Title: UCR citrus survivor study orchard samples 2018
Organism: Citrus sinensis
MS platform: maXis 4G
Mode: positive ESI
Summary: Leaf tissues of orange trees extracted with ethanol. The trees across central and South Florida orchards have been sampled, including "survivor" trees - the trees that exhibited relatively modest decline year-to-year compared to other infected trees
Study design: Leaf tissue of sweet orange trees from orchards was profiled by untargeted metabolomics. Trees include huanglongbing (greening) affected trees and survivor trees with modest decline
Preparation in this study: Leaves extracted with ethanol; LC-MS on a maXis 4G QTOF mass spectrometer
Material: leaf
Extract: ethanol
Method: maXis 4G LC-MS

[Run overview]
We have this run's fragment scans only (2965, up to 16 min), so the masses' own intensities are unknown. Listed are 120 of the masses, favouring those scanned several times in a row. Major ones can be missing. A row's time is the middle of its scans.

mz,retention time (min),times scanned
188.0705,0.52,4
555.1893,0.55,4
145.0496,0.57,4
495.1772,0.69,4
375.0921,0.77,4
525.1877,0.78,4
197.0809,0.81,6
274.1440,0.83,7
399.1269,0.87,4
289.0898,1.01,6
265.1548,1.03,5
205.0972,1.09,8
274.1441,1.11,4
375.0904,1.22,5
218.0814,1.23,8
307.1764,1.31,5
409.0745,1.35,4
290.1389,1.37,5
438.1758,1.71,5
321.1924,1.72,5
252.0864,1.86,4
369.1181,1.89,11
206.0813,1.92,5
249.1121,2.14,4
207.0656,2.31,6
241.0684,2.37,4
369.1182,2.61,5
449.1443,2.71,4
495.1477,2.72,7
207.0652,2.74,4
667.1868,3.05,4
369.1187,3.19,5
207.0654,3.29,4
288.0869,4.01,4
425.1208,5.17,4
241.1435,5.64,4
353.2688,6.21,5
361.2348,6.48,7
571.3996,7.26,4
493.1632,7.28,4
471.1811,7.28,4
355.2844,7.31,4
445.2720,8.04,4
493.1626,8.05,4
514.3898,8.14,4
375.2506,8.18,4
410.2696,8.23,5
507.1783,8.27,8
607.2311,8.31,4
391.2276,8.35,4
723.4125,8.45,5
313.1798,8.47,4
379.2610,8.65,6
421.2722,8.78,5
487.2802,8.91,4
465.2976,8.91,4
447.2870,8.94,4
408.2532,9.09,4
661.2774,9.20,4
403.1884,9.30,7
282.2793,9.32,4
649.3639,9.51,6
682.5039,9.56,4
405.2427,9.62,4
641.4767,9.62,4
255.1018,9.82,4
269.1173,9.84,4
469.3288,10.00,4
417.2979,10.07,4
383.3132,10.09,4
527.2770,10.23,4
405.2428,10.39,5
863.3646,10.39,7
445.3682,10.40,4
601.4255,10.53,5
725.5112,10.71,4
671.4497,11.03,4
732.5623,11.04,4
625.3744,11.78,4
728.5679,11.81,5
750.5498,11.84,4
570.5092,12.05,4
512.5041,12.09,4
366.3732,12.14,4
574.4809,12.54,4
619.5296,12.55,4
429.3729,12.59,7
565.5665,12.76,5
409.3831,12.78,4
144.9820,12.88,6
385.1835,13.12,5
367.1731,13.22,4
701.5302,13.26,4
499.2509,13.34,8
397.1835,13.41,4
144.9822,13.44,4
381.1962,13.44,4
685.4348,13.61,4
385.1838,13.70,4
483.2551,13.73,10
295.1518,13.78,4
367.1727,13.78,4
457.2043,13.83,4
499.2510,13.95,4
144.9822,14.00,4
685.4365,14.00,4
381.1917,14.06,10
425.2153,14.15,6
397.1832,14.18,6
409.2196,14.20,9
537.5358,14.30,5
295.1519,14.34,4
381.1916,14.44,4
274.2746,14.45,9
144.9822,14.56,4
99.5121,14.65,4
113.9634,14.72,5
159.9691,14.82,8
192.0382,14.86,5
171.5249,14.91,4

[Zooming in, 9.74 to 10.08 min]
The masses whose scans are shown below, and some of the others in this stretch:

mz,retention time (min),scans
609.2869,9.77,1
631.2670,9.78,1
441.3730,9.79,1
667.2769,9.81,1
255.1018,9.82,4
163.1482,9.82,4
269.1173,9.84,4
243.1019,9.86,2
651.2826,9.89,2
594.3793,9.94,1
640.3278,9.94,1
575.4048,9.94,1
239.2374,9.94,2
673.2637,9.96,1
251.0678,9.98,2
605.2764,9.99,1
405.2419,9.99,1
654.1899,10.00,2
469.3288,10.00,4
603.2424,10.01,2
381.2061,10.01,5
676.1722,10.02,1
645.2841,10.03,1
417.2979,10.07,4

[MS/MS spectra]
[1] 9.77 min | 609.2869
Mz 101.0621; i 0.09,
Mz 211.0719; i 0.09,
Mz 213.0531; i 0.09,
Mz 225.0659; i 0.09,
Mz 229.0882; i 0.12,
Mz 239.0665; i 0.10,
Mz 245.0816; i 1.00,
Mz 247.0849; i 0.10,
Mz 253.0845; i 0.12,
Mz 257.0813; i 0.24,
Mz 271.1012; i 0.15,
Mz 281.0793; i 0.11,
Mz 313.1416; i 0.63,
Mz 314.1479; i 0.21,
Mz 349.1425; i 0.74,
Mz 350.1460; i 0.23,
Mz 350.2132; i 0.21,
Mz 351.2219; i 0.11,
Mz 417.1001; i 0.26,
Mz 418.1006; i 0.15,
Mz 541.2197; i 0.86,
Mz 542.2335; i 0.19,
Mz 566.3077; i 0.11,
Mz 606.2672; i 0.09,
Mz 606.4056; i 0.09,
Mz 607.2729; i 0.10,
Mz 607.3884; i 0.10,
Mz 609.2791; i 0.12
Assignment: Tentative composition C37H39N2O6+. What was isolated is the M+2 isotope of that ion.

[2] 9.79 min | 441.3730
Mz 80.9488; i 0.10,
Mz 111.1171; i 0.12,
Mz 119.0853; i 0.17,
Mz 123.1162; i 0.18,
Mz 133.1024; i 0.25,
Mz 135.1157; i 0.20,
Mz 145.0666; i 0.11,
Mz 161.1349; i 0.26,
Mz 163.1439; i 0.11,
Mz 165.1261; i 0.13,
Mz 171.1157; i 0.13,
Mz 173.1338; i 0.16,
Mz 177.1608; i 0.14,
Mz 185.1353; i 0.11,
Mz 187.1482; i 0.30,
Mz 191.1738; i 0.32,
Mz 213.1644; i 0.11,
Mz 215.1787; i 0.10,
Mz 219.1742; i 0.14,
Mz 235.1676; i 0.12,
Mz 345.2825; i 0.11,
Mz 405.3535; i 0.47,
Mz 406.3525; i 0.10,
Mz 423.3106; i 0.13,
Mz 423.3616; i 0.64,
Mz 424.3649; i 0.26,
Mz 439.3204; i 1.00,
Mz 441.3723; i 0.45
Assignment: Tentative composition C30H49O2+.

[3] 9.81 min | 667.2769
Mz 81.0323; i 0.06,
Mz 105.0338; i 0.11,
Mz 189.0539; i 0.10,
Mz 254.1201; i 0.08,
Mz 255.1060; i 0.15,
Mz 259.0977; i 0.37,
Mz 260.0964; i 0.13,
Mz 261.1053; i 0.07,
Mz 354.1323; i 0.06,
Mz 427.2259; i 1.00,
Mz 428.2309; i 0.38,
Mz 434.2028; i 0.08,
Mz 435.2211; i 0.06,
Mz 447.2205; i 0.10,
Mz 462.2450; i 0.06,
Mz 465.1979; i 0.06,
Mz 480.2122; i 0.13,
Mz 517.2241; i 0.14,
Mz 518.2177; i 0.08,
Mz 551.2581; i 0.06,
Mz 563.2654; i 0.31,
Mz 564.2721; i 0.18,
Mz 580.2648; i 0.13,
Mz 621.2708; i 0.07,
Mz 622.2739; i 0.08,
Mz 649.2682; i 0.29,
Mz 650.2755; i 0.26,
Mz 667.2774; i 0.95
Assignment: Tentative composition C37H39N4O8+.
Fragment ions: 105.0338 C7H5O+; 189.0539 C11H9O3+; 259.0977 C16H11N4+; 354.1323 C20H20NO5+; 427.2259 C29H31O3+; 465.1979 C21H29N4O8+; 480.2122 C26H30N3O6+; 518.2177 C30H32NO7+; 563.2654 C34H35N4O4+; 621.2708 C36H37N4O6+ (CH2O2 lost); 667.2774 C37H39N4O8+ (precursor)

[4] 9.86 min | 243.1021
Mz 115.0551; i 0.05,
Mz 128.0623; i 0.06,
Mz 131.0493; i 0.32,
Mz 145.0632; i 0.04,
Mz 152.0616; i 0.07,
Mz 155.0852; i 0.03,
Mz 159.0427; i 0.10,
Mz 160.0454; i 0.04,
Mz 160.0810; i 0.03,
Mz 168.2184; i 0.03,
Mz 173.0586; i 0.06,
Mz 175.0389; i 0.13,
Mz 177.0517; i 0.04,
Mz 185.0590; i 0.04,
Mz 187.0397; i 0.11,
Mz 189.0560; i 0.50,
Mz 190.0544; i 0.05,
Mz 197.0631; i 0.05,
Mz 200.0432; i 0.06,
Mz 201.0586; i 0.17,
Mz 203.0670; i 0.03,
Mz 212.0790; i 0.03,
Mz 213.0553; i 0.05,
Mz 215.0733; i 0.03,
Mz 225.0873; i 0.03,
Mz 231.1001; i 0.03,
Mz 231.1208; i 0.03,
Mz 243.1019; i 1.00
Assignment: Composition C15H15O3+; not identified further. A better scan would help confirm this.

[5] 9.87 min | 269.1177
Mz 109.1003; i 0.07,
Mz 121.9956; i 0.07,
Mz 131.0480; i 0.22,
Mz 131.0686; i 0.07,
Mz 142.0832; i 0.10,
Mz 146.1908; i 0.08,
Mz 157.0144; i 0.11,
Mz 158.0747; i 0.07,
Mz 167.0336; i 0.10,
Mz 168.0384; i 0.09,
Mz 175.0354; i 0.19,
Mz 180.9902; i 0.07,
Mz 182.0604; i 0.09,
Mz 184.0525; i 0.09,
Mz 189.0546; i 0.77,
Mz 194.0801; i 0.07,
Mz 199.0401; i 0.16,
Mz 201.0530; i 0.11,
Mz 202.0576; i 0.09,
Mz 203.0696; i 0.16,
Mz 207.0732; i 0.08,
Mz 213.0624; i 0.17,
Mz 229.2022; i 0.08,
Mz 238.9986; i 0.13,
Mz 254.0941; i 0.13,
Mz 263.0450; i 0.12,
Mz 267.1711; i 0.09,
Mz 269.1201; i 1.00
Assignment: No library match. Formula candidates: C17H17O3+ 0.17.

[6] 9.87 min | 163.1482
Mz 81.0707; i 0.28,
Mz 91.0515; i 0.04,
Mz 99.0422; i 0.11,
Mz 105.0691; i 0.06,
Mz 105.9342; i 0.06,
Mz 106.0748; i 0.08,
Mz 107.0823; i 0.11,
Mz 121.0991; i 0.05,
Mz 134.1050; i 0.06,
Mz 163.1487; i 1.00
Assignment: Composition C12H19+; not identified further.

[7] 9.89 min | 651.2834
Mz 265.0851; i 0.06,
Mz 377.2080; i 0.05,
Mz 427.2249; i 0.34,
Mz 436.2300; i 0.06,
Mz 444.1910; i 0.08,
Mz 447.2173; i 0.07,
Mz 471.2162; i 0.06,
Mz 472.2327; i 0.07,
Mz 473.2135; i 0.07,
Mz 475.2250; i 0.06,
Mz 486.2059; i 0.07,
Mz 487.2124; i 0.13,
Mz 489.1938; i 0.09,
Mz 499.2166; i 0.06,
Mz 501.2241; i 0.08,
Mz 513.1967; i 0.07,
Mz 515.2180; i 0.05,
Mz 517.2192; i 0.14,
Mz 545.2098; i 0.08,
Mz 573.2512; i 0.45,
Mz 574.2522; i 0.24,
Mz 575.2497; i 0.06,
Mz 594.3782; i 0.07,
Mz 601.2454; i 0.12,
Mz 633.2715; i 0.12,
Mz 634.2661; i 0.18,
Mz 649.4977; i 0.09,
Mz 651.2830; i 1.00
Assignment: Tentative composition C36H44ClN2O7+.
Possible structures for C36H43ClN2O7 [M+H]+ (probability): COC(=O)C1(CC(=O)O)CC(=O)N(C)CCC=CC(O)C2CCC2CN2CC3(CCCc4cc(Cl)ccc43)COc3ccc1cc32 21%; COC(=O)C1(O)CC(=O)N(C)CCC=CC(OC(C)=O)C2CCC2CN2CC3(CCCc4cc(Cl)ccc43)COc3ccc1cc32 6%; something else 73%
Fragment ions: 265.0851 C17H13O3+; 444.1910 C22H33ClO7+•; 447.2173 C28H31O5+; 471.2162 C30H31O5+; 472.2327 C26H34NO7+; 486.2059 C33H28NO3+; 487.2124 C30H31O6+; 489.1938 C29H30ClN2O3+; 545.2098 C33H34ClO5+; 573.2512 C34H38ClN2O4+ (C2H6O3 lost); 575.2497 C30H40ClN2O7+ (C6H4 lost); 601.2454 C35H38ClN2O5+; 633.2715 C36H42ClN2O6+ (H2O lost); 651.2830 C36H44ClN2O7+ (precursor)

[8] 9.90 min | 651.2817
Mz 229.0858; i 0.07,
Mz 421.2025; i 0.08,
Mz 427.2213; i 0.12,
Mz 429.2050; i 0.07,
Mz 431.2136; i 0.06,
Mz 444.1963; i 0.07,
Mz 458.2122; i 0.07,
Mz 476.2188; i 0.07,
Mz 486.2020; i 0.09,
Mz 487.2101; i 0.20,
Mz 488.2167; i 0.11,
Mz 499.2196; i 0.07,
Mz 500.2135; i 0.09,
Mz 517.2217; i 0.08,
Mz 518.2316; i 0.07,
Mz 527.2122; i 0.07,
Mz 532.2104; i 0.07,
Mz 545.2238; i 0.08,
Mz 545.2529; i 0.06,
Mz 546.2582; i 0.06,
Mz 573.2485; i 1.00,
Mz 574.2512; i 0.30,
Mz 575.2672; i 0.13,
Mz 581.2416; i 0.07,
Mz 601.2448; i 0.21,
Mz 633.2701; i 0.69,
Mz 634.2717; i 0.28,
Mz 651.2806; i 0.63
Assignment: Tentative composition C37H39N4O7+.
Fragment ions: 229.0858 C14H13O3+; 421.2025 C27H25N4O+; 427.2213 C24H31N2O5+; 429.2050 C28H29O4+; 444.1963 C31H26NO2+; 458.2122 C32H28NO2+; 486.2020 C28H28N3O5+; 487.2101 C30H31O6+; 488.2167 C28H30N3O5+; 499.2196 C25H31N4O7+; 518.2316 C34H32NO4+; 532.2104 C34H30NO5+; 546.2582 C31H36N3O6+; 573.2485 C35H33N4O4+ (C2H6O3 lost); 601.2448 C36H33N4O5+; 633.2701 C37H37N4O6+ (H2O lost); 651.2806 C37H39N4O7+ (precursor)

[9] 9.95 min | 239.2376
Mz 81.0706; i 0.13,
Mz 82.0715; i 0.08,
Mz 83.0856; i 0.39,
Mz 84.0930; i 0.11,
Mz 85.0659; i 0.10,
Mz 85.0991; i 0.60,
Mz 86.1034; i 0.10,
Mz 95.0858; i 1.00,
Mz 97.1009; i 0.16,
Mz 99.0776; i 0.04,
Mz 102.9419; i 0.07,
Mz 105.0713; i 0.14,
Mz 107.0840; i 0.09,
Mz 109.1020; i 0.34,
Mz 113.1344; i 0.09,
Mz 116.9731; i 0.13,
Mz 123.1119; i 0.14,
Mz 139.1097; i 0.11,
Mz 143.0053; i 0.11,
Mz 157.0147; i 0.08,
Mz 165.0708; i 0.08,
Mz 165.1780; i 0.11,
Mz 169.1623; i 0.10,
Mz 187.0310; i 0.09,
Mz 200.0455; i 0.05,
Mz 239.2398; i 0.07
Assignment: C16H31O+; most likely C16H32O2 as [M+H-H2O]+. No structure assigned. A better scan would help confirm this.
Possible structures for C16H32O2 [M+H-H2O]+ (probability): Palmitic acid, CCCCCCCCCCCCCCCC(=O)O 42%; 2,3-dimethyltetradecanoic acid, CCCCCCCCCCCC(C)C(C)C(=O)O 3%; something else 55%
Fragment ions: 81.0706 C6H9+; 83.0856 C6H11+; 95.0858 C7H11+; 97.1009 C7H13+; 109.1020 C8H13+

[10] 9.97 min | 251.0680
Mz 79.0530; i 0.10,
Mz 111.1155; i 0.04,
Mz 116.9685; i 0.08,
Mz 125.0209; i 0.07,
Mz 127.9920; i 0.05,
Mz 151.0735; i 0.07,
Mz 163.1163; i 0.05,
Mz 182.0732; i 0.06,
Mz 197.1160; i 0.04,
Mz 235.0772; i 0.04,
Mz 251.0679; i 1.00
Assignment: Composition C14H12NaO3+; not identified further. Another ion of the same compound would help confirm this.

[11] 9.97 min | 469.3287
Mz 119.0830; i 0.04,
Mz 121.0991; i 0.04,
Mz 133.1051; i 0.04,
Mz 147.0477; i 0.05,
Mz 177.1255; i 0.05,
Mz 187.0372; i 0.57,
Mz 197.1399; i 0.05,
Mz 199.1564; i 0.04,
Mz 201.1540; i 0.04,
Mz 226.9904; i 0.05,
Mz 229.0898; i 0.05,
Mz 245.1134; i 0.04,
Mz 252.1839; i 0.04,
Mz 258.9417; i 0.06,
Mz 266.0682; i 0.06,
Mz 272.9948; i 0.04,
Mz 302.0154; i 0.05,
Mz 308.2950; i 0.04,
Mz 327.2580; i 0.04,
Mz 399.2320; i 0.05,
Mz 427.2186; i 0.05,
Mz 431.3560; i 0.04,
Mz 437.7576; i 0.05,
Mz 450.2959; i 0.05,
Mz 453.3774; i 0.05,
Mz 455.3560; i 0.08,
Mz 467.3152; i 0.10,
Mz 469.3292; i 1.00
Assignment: Tentative composition C28H46NaO4+.
Fragment ions: 177.1255 C10H18NaO+; 187.0372 C9H8NaO3+; 469.3292 C28H46NaO4+ (precursor)

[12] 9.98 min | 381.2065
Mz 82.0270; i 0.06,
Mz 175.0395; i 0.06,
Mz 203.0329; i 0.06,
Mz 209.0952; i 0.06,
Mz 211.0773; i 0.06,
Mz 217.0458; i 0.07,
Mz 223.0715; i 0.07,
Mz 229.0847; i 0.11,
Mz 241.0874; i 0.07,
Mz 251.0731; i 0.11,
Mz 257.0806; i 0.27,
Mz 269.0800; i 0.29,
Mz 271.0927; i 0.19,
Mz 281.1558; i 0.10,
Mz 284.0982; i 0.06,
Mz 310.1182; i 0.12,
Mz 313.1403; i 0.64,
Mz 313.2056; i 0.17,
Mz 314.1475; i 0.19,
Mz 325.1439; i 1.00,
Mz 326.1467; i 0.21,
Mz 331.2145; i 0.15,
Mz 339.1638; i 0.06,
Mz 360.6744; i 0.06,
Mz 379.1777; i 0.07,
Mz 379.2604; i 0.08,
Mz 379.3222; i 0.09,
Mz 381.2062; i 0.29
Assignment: Composition C24H29O4+; not identified further. A better scan would help confirm this.

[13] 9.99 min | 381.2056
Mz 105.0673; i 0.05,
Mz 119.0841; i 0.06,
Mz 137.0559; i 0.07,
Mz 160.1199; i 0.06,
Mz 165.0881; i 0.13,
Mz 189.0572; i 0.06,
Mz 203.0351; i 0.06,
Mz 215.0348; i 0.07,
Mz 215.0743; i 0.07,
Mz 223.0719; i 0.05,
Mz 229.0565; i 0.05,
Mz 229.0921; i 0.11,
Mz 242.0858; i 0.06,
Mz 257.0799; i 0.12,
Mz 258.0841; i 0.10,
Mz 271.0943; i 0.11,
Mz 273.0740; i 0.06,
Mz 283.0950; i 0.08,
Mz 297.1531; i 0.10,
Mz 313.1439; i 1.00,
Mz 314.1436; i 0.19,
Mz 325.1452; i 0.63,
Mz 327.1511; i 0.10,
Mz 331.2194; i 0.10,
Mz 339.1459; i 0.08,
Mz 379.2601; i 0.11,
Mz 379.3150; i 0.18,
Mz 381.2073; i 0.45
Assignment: Tentative composition C24H29O4+.

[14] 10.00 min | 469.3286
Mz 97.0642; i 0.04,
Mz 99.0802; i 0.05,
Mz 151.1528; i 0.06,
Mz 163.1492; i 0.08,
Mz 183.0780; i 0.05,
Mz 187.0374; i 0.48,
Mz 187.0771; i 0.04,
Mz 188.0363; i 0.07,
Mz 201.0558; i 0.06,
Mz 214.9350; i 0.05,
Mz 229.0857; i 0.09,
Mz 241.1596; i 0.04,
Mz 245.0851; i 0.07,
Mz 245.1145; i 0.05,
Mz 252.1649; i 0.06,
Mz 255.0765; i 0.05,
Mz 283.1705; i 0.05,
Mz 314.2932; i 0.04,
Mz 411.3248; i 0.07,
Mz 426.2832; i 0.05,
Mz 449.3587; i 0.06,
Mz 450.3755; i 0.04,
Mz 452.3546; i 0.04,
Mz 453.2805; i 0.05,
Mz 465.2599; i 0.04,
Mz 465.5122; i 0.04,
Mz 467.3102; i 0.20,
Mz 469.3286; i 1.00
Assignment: Tentative composition C28H46NaO4+. A better scan would help confirm this.

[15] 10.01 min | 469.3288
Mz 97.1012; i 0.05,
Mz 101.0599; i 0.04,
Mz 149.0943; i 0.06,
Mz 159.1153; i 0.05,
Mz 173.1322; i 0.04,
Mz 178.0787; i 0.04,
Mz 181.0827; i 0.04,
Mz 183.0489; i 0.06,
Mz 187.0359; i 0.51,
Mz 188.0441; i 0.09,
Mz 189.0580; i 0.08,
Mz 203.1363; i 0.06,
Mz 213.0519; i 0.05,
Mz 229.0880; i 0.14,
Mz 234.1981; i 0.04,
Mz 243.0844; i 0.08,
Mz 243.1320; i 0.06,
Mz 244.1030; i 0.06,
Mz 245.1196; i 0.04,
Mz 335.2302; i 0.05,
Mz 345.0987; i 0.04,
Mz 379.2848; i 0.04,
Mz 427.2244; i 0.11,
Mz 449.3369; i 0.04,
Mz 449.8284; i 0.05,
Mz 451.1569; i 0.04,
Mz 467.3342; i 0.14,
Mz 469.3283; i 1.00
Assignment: Tentative composition C28H46NaO4+. A better scan would help confirm this.

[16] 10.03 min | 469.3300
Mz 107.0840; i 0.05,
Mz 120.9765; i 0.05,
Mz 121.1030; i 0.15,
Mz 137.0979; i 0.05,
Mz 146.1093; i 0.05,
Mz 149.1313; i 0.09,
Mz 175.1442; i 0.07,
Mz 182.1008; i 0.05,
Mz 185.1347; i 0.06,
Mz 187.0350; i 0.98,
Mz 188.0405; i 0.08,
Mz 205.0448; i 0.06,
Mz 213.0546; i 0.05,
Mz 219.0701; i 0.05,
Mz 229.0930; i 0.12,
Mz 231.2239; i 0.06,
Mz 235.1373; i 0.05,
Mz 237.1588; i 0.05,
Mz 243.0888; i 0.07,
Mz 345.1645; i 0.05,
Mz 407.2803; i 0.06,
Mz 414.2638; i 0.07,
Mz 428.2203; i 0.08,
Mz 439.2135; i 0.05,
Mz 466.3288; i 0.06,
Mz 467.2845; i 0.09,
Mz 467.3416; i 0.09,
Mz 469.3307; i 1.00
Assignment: Tentative composition C30H45O4+. A better scan would help confirm this. Much of the strong signal is not assigned to this ion.

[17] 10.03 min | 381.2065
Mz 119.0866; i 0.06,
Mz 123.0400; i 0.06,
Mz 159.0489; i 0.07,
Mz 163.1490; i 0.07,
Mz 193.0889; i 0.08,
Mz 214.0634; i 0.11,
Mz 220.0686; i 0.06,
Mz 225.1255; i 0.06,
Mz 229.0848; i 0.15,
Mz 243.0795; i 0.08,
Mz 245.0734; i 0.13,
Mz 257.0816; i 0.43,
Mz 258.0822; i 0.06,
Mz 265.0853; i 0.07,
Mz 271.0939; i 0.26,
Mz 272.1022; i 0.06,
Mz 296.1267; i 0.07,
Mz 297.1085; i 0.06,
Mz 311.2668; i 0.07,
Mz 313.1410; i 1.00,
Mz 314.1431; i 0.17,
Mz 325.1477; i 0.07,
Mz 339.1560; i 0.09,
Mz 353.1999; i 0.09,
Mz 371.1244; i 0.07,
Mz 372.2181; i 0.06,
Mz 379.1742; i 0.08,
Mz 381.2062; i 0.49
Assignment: Composition C24H29O4+; not identified further. A better scan would help confirm this.

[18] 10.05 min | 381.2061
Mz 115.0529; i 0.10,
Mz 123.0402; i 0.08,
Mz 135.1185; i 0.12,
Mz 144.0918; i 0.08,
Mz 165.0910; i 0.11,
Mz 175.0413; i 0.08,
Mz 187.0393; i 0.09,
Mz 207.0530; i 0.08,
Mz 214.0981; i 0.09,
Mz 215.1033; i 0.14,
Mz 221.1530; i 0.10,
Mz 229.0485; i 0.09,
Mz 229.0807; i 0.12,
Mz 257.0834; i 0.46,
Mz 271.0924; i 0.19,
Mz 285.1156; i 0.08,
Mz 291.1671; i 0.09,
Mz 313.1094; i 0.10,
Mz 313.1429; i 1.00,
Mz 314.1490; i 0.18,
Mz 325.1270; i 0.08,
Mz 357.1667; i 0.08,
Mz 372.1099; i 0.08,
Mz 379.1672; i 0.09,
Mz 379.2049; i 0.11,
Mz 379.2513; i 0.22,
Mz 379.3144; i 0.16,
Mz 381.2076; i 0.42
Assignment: Tentative composition C24H29O4+.

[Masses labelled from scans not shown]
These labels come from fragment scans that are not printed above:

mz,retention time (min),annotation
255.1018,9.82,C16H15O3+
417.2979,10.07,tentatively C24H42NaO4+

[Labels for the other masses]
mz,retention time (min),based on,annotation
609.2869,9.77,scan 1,perhaps an isotope peak of C37H39N2O6+
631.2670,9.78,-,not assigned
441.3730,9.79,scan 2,tentatively C30H49O2+
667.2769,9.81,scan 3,tentatively C37H39N4O8+
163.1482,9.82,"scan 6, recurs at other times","probably C12H19+ (perhaps background, or a peak's tail)"
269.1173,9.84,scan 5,not assigned
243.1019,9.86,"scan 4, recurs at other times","probably C15H15O3+ (perhaps background, or a peak's tail)"
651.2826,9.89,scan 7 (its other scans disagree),tentatively C36H44ClN2O7+
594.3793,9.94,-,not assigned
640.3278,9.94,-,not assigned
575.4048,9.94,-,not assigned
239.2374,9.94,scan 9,probably C16H32O2 [M+H-H2O]+
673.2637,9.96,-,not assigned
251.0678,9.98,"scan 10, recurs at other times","probably C14H12NaO3+ (perhaps background, or a peak's tail)"
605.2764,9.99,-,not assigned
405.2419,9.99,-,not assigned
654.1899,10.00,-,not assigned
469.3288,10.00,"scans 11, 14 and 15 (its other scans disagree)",tentatively C28H46NaO4+
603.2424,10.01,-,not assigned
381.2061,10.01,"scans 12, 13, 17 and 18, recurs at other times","probably C24H29O4+ (perhaps background, or a peak's tail)"
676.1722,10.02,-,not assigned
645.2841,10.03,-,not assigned